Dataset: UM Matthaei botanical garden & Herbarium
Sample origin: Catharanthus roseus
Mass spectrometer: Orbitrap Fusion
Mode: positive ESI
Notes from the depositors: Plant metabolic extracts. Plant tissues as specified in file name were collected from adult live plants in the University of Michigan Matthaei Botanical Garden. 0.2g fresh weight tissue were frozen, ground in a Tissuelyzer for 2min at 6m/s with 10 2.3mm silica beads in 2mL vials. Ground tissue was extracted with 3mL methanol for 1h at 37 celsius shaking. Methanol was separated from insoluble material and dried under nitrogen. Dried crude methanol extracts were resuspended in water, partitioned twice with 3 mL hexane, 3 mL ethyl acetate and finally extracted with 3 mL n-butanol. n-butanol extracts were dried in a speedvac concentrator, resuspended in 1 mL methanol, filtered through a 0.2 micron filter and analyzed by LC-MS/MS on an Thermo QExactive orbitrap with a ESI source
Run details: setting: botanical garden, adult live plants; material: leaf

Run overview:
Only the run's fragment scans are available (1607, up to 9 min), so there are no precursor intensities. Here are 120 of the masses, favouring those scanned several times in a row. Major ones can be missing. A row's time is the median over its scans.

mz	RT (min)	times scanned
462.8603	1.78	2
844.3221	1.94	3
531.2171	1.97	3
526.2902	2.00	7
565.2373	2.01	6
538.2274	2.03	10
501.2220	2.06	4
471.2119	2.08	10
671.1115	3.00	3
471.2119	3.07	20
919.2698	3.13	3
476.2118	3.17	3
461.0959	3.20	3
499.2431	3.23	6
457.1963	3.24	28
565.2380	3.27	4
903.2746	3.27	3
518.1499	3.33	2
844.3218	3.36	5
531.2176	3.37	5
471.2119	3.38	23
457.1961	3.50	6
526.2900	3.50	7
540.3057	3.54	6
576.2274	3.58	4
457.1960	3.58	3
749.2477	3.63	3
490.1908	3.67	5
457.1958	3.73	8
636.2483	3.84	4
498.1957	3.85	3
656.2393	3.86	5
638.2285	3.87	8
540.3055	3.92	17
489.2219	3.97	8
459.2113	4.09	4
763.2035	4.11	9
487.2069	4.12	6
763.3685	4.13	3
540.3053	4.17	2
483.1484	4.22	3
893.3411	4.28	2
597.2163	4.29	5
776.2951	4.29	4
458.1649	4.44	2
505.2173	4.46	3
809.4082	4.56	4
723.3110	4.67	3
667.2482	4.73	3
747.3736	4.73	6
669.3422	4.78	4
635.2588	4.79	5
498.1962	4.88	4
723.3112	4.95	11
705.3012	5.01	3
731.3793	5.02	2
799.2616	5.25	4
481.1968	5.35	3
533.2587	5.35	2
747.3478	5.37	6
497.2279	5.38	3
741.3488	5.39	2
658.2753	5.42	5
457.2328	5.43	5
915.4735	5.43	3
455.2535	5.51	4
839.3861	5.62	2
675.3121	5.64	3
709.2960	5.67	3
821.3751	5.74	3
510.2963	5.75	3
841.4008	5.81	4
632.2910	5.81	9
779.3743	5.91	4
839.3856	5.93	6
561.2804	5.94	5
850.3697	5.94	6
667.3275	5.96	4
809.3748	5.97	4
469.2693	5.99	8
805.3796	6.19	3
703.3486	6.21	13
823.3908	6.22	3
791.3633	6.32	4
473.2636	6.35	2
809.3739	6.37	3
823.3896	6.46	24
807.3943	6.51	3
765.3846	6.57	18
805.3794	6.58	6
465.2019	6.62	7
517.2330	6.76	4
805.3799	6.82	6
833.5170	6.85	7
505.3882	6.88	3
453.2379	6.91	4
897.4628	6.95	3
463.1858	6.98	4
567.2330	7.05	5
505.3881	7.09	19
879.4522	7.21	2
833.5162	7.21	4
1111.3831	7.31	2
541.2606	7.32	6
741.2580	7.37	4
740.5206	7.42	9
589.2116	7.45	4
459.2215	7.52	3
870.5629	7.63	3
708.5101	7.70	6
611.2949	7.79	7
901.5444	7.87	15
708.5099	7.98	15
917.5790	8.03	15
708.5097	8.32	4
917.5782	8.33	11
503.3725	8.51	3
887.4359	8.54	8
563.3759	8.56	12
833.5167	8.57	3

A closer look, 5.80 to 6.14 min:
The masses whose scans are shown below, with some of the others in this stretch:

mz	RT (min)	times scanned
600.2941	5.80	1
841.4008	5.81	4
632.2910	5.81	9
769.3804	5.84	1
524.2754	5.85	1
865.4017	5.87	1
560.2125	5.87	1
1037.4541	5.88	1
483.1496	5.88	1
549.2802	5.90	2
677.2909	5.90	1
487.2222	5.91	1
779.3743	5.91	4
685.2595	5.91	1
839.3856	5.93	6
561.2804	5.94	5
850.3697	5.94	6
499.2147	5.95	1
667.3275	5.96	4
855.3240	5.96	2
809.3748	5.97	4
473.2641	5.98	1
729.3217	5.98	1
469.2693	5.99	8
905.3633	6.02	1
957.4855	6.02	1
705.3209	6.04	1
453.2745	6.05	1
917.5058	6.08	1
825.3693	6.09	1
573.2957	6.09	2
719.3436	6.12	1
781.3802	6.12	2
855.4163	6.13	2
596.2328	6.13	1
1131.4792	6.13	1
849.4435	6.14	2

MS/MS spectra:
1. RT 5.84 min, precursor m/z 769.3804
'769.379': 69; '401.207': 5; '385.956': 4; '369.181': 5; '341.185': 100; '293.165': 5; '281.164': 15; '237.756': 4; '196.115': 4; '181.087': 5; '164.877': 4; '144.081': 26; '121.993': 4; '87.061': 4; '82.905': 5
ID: Best ion formula, uncertain: C40H58NaO13+. This ion alone may not settle the call.

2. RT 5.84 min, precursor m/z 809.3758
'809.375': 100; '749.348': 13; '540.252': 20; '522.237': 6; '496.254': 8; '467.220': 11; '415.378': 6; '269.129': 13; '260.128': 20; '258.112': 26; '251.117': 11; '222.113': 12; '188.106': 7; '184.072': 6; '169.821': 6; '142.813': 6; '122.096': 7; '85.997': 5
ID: Best ion formula, uncertain: C45H53N4O10+.
Possible structures for C45H52N4O10 [M+H]+ (probability): CCC12CN3CCC45C(=Nc6c(O)cccc64)C(C(=O)OC)(c4cc6c(cc4OC)NC4C(O)(C(=O)OC)C(OC(C)=O)C7(CC)C=CCN8CCC64C87)CC(C1O2)C35 (in silico) (0.07); CCC12CN3CCC45C(=Nc6ccccc64)C(C(=O)OC)(c4cc6c(cc4OC)NC4C(O)(C(=O)OC)C(OC(C)=O)C7(CC)C8OC8CN8CCC64C87)CC(C1O2)C35 (in silico) (0.03); none of these (0.90)
Fragment ions: 809.375: C45H53N4O10+ precursor; 749.348: C44H49N2O9+ (CH4N2O lost); 496.254: C25H38NO9+; 269.129: C16H17N2O2+; 260.128: C15H18NO3+; 258.112: C15H16NO3+; 251.117: C16H15N2O+; 222.113: C12H16NO3+; 188.106: C12H14NO+; 184.072: C7H10N3O3+; 122.096: C8H12N+

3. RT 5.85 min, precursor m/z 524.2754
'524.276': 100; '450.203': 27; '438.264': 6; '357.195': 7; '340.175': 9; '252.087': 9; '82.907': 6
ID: Candidate ion formulas, none certain: C29H38N3O6+ 0.18. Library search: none.

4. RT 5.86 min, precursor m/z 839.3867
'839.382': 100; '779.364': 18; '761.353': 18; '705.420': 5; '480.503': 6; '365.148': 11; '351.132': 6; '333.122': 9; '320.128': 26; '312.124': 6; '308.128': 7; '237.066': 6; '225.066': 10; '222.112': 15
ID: Ion C46H55N4O11+, likely [M+H]+ of C46H54N4O11; structure open.
Fragment ions: 839.382: C46H55N4O11+ precursor; 779.364: C44H51N4O9+ (C2H4O2 lost); 761.353: C44H49N4O8+ (C2H6O3 lost); 333.122: C20H17N2O3+; 320.128: C20H18NO3+; 312.124: C18H18NO4+; 308.128: C19H18NO3+; 237.066: C14H9N2O2+; 225.066: C13H9N2O2+; 222.112: C12H16NO3+

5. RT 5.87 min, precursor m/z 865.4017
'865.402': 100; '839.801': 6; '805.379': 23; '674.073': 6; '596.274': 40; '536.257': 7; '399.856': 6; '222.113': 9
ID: Best ion formula, uncertain: C48H57N4O11+.
Possible structures for C48H56N4O11 [M+H]+ (probability): CCC12C=CCN3CCC4(c5cc(C6(C(=O)OC)c7[nH]c8ccccc8c7CCN7CC8CC9(CC(=O)OC)CC87C6O9)c(OC)cc5N(C)C4C(O)(C(=O)OC)C1OC(C)=O)C32 (in silico) (0.12); none of these (0.88)
Fragment ions: 865.402: C48H57N4O11+ precursor; 805.379: C46H53N4O9+ (C2H4O2 lost); 596.274: C35H38N3O6+; 222.113: C12H16NO3+

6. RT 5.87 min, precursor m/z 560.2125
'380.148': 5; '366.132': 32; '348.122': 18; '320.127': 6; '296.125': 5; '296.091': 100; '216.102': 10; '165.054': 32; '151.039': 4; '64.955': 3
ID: Candidate ion formulas, none certain: C28H34NO11+ 0.83. Assuming C28H34NO11+: fragments: 380.148 C22H22NO5+, 348.122 C21H18NO4+, 296.091 C17H14NO4+, 216.102 C13H14NO2+, 165.054 C9H9O3+. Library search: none.

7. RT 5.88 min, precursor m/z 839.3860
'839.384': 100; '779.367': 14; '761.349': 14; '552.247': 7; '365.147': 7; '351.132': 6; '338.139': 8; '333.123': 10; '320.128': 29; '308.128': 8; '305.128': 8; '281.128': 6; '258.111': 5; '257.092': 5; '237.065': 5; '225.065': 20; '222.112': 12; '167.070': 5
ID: Ion C46H55N4O11+, likely [M+H]+ of C46H54N4O11; structure open.
Fragment ions: 839.384: C46H55N4O11+ precursor; 779.367: C44H51N4O9+ (C2H4O2 lost); 761.349: C41H51N3O11+•; 338.139: C20H20NO4+; 333.123: C20H17N2O3+; 320.128: C20H18NO3+; 308.128: C19H18NO3+; 305.128: C19H17N2O2+; 281.128: C17H17N2O2+; 257.092: C14H13N2O3+; 237.065: C14H9N2O2+; 225.065: C13H9N2O2+; 222.112: C12H16NO3+; 167.070: C9H11O3+

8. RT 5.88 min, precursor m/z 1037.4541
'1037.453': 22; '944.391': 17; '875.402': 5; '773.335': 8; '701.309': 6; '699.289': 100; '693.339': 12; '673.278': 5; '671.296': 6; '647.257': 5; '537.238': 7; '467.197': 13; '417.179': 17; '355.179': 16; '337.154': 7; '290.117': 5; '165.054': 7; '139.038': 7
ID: Best ion formula, uncertain: C49H74NaO22+. This ion alone may not settle the call.
Fragment ions: 1037.453: C49H74NaO22+ precursor; 875.402: C43H64NaO17+; 701.309: C26H53O21+; 673.278: C24H49O21+; 671.296: C25H51O20+; 647.257: C29H43O16+; 165.054: C9H9O3+; 139.038: C7H7O3+

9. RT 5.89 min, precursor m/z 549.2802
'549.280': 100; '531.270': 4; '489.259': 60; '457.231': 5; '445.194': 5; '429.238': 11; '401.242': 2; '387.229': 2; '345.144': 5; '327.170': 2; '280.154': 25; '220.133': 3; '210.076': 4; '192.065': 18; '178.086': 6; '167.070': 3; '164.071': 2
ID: Neutral losses: C2H4O2 to 489.259. Candidate ion formulas, none certain: C28H41N2O9+ 0.62. The first would be C28H40N2O9 as [M+H]+. Assuming C28H41N2O9+: fragments: 531.270 C28H39N2O8+, 489.259 C26H37N2O7+, 429.238 C24H33N2O5+, 345.144 C18H21N2O5+, 280.154 C15H22NO4+, 220.133 C13H18NO2+, 210.076 C10H12NO4+, 192.065 C10H10NO3+, 178.086 C10H12NO2+, 167.070 C9H11O3+. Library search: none.

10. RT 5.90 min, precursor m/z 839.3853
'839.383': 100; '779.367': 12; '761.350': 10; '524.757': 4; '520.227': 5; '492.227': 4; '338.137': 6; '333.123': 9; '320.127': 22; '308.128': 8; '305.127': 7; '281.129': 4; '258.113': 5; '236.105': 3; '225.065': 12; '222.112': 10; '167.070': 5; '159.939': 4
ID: Ion C46H55N4O11+, likely [M+H]+ of C46H54N4O11; structure open.
Fragment ions: 839.383: C46H55N4O11+ precursor; 779.367: C44H51N4O9+ (C2H4O2 lost); 761.350: C41H51N3O11+•; 520.227: C25H34N3O9+; 492.227: C31H30N3O3+; 333.123: C20H17N2O3+; 308.128: C19H18NO3+; 305.127: C16H19NO5+•; 281.129: C17H17N2O2+; 258.113: C15H16NO3+; 225.065: C13H9N2O2+; 222.112: C12H16NO3+; 167.070: C9H11O3+

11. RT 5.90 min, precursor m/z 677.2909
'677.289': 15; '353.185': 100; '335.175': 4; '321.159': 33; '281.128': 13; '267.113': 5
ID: Best ion formula, uncertain: C33H45N2O13+.
Fragment ions: 677.289: C33H45N2O13+ precursor; 353.185: C21H25N2O3+; 321.159: C20H21N2O2+; 281.128: C17H17N2O2+; 267.113: C16H15N2O2+

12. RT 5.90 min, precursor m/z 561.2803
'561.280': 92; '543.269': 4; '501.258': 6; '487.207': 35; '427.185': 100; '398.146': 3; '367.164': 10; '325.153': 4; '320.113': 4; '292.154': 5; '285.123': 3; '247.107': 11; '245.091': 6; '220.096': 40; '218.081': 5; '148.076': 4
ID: Ion C29H41N2O9+, likely [M+H]+ of C29H40N2O9; structure open.
Fragment ions: 561.280: C29H41N2O9+ precursor; 543.269: C29H39N2O8+ (H2O lost); 501.258: C27H37N2O7+ (C2H4O2 lost); 487.207: C25H31N2O8+ (C4H10O lost); 427.185: C23H27N2O6+; 367.164: C21H23N2O4+; 292.154: C16H22NO4+; 247.107: C13H15N2O3+; 245.091: C13H13N2O3+; 220.096: C12H14NO3+; 218.081: C12H12NO3+

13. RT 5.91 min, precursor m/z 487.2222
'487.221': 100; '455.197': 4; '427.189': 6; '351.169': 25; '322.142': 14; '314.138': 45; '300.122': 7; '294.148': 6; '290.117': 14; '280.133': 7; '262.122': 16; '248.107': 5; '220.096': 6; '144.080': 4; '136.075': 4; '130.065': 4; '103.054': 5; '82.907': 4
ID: Composition C29H31N2O5+; not identified further.
Fragment ions: 487.221: C29H31N2O5+ precursor; 455.197: C28H27N2O4+ (CH4O lost); 427.189: C28H27O4+ (CH4N2O lost); 351.169: C21H23N2O3+; 314.138: C18H20NO4+; 300.122: C17H18NO4+; 294.148: C19H20NO2+; 290.117: C19H16NO2+; 280.133: C18H18NO2+; 262.122: C18H16NO+; 248.107: C17H14NO+; 144.080: C10H10N+; 136.075: C8H10NO+; 130.065: C9H8N+; 103.054: C8H7+

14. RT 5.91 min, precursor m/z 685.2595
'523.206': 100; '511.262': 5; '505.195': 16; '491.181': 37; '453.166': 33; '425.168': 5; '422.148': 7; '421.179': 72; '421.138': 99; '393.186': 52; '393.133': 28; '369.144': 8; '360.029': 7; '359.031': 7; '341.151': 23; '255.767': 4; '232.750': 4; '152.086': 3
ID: Neutral losses: C6H10O5 to 523.206, C6H12O6 to 505.195. Formula: undetermined. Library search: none.

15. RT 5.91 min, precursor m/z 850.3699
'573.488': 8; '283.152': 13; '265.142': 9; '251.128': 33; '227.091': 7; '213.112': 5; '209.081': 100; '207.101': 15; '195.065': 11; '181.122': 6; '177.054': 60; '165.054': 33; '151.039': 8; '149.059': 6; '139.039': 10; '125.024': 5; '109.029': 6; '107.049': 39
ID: By mass alone: 125.024 C6H5O3+, 109.029 C6H5O2+, 107.049 C7H7O+. Formula: undetermined. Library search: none.

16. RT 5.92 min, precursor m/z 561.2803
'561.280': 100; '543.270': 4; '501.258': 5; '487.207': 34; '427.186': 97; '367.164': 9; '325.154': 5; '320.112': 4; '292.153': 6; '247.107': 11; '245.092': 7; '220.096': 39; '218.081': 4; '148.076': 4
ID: Ion C29H41N2O9+, likely [M+H]+ of C29H40N2O9; structure open.
Fragment ions: 561.280: C29H41N2O9+ precursor; 543.270: C29H39N2O8+ (H2O lost); 501.258: C27H37N2O7+ (C2H4O2 lost); 487.207: C25H31N2O8+ (C4H10O lost); 427.186: C23H27N2O6+; 367.164: C21H23N2O4+; 325.154: C19H21N2O3+; 320.112: C16H18NO6+; 292.153: C16H22NO4+; 247.107: C13H15N2O3+; 245.092: C13H13N2O3+; 220.096: C12H14NO3+

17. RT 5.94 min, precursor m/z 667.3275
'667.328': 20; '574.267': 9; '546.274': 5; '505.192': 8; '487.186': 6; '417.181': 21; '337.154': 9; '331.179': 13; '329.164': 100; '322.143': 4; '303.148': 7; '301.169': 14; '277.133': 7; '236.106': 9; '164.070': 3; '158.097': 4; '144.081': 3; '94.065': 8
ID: Composition C32H52NaO13+; not identified further. A better scan would help confirm this. Much of the strong signal is not assigned to this ion.

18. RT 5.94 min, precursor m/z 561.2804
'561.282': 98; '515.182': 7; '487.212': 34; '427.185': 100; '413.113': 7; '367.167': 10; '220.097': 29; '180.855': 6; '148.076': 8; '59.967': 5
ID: Ion C29H41N2O9+, likely [M+H]+ of C29H40N2O9; structure open.
Fragment ions: 561.282: C29H41N2O9+ precursor; 427.185: C23H27N2O6+; 367.167: C21H23N2O4+; 220.097: C12H14NO3+; 148.076: C9H10NO+

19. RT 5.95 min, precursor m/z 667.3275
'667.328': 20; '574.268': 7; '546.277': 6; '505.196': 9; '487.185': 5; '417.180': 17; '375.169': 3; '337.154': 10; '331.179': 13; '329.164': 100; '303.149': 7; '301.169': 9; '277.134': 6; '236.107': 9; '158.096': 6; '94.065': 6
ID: Best ion formula, uncertain: C32H52NaO13+. A better scan would help confirm this. Much of the strong signal is not assigned to this ion.

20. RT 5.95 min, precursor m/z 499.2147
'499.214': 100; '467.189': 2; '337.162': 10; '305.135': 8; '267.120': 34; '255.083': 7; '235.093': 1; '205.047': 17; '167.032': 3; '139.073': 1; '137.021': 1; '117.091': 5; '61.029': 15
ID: Tentatively C=CC1C(OC2OC(CO)C(O)C(O)C2O)OC=C(C(=O)OC)C1CC(OC)OCCCC or a related isomer (C22H36O11, [M+Na]+).
Fragment ions: 499.214: C22H36NaO11+ precursor; 467.189: C21H32NaO10+ (CH4O lost); 337.162: C16H26NaO6+; 305.135: C15H22NaO5+; 267.120: C12H20NaO5+; 255.083: C10H16NaO6+; 205.047: C9H10NaO4+; 167.032: C6H8NaO4+; 139.073: C6H12NaO2+; 117.091: C6H13O2+; 61.029: C2H5O2+

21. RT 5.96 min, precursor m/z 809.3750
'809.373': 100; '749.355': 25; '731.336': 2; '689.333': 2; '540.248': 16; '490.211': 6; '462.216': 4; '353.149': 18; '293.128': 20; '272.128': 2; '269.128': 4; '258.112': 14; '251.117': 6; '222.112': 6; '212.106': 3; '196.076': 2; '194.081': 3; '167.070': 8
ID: Ion C45H53N4O10+, likely [M+H]+ of C45H52N4O10; structure open.
Fragment ions: 809.373: C45H53N4O10+ precursor; 749.355: C43H49N4O8+ (C2H4O2 lost); 731.336: C44H47N2O8+ (CH6N2O2 lost); 540.248: C32H34N3O5+; 490.211: C31H28N3O3+; 353.149: C20H21N2O4+; 293.128: C18H17N2O2+; 272.128: C16H18NO3+; 269.128: C16H17N2O2+; 258.112: C15H16NO3+; 251.117: C13H17NO4+•; 222.112: C12H16NO3+; 212.106: C12H12N4+•; 196.076: C13H10NO+; 194.081: C10H12NO3+; 167.070: C9H11O3+

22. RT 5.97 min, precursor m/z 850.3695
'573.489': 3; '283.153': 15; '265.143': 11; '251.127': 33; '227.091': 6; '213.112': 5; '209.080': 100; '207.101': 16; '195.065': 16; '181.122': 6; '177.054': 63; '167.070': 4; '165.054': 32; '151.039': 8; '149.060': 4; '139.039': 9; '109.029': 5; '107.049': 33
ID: By mass alone: 109.029 C6H5O2+, 107.049 C7H7O+. Formula: undetermined. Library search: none.

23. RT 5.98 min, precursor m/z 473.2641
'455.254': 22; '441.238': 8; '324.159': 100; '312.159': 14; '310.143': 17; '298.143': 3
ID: Best ion formula, uncertain: C26H37N2O6+.
Fragment ions: 455.254: C26H35N2O5+ (H2O lost); 441.238: C25H33N2O5+ (CH4O lost); 324.159: C20H22NO3+; 312.159: C19H22NO3+; 310.143: C19H20NO3+

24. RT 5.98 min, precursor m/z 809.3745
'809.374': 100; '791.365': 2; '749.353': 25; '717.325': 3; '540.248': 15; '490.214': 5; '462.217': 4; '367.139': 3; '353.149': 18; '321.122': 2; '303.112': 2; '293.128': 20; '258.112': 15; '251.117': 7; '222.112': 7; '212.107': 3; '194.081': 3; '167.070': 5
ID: Ion C45H53N4O10+, likely [M+H]+ of C45H52N4O10; structure open.
Fragment ions: 809.374: C45H53N4O10+ precursor; 791.365: C45H51N4O9+ (H2O lost); 749.353: C43H49N4O8+ (C2H4O2 lost); 717.325: C39H47N3O10+•; 540.248: C32H34N3O5+; 490.214: C31H28N3O3+; 462.217: C30H28N3O2+; 353.149: C20H21N2O4+; 321.122: C19H17N2O3+; 303.112: C19H15N2O2+; 293.128: C18H17N2O2+; 258.112: C15H16NO3+; 251.117: C16H15N2O+; 222.112: C12H16NO3+; 212.107: C14H14NO+; 194.081: C10H12NO3+; 167.070: C9H11O3+

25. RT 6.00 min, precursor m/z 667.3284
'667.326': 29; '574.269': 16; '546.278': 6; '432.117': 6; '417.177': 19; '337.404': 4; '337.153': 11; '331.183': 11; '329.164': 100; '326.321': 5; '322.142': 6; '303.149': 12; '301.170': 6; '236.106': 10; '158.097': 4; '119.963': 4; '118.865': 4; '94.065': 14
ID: Best ion formula, uncertain: C32H52NaO13+. A better scan would help confirm this. Much of the strong signal is not assigned to this ion.

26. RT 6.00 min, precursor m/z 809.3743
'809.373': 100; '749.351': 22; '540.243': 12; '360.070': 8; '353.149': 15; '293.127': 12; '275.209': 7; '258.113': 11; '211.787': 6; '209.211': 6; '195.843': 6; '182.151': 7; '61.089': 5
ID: Ion C45H53N4O10+, likely [M+H]+ of C45H52N4O10; structure open. A better scan would help confirm this.
Fragment ions: 809.373: C45H53N4O10+ precursor; 353.149: C20H21N2O4+; 293.127: C18H17N2O2+; 258.113: C15H16NO3+

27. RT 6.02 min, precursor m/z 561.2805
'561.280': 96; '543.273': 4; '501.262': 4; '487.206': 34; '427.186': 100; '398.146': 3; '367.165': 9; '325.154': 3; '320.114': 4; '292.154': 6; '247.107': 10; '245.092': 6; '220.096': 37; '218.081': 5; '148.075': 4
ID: Ion C29H41N2O9+, likely [M+H]+ of C29H40N2O9; structure open.
Fragment ions: 561.280: C29H41N2O9+ precursor; 501.262: C27H37N2O7+ (C2H4O2 lost); 487.206: C25H31N2O8+ (C4H10O lost); 427.186: C23H27N2O6+; 367.165: C21H23N2O4+; 320.114: C16H18NO6+; 292.154: C16H22NO4+; 247.107: C13H15N2O3+; 245.092: C13H13N2O3+; 220.096: C12H14NO3+; 218.081: C12H12NO3+; 148.075: C9H10NO+

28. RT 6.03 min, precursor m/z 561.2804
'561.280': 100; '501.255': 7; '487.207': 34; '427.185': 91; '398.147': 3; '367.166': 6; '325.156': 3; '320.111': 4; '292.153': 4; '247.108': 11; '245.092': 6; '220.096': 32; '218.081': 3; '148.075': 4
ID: Ion C29H41N2O9+, likely [M+H]+ of C29H40N2O9; structure open.
Fragment ions: 561.280: C29H41N2O9+ precursor; 487.207: C25H31N2O8+ (C4H10O lost); 427.185: C23H27N2O6+; 367.166: C21H23N2O4+; 292.153: C16H22NO4+; 247.108: C13H15N2O3+; 245.092: C13H13N2O3+; 220.096: C12H14NO3+; 148.075: C9H10NO+

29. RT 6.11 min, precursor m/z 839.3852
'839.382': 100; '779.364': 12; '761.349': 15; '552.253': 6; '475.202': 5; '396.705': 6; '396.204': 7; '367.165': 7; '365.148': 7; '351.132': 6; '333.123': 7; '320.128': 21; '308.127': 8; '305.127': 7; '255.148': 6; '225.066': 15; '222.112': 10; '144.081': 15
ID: Ion C46H55N4O11+, likely [M+H]+ of C46H54N4O11; structure open.
Fragment ions: 839.382: C46H55N4O11+ precursor; 779.364: C44H51N4O9+ (C2H4O2 lost); 761.349: C41H51N3O11+•; 396.204: C20H30NO7+; 367.165: C21H23N2O4+; 351.132: C17H21NO7+•; 333.123: C20H17N2O3+; 320.128: C20H18NO3+; 305.127: C19H17N2O2+; 255.148: C16H19N2O+; 225.066: C13H9N2O2+; 222.112: C12H16NO3+; 144.081: C10H10N+

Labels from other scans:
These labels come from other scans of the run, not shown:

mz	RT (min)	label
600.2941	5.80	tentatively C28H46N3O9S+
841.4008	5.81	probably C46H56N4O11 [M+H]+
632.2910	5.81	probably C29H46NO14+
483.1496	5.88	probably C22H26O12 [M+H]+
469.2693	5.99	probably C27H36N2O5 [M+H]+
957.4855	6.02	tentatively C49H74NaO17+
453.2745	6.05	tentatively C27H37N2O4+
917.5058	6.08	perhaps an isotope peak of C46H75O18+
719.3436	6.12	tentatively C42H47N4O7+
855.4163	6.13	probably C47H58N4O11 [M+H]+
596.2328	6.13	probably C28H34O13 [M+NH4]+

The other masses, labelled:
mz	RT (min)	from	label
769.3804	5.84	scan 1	tentatively C40H58NaO13+
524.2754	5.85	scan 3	not assigned
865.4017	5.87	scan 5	tentatively C48H57N4O11+
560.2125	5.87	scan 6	not assigned
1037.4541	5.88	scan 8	tentatively C49H74NaO22+
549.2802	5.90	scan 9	not assigned
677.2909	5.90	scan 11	tentatively C33H45N2O13+
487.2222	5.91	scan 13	C29H31N2O5+
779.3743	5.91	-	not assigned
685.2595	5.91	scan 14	not assigned
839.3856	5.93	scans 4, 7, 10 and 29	probably C46H54N4O11 [M+H]+
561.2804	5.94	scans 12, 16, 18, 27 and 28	probably C29H40N2O9 [M+H]+
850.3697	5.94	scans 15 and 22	not assigned
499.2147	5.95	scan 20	tentatively C=CC1C(OC2OC(CO)C(O)C(O)C2O)OC=C(C(=O)OC)C1CC(OC)OCCCC or an isomer, C22H36O11 [M+Na]+
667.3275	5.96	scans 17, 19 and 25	probably C32H52NaO13+ (the spectrum may be mixed)
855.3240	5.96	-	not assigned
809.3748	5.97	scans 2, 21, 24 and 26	probably C45H52N4O10 [M+H]+
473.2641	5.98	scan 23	tentatively C26H37N2O6+
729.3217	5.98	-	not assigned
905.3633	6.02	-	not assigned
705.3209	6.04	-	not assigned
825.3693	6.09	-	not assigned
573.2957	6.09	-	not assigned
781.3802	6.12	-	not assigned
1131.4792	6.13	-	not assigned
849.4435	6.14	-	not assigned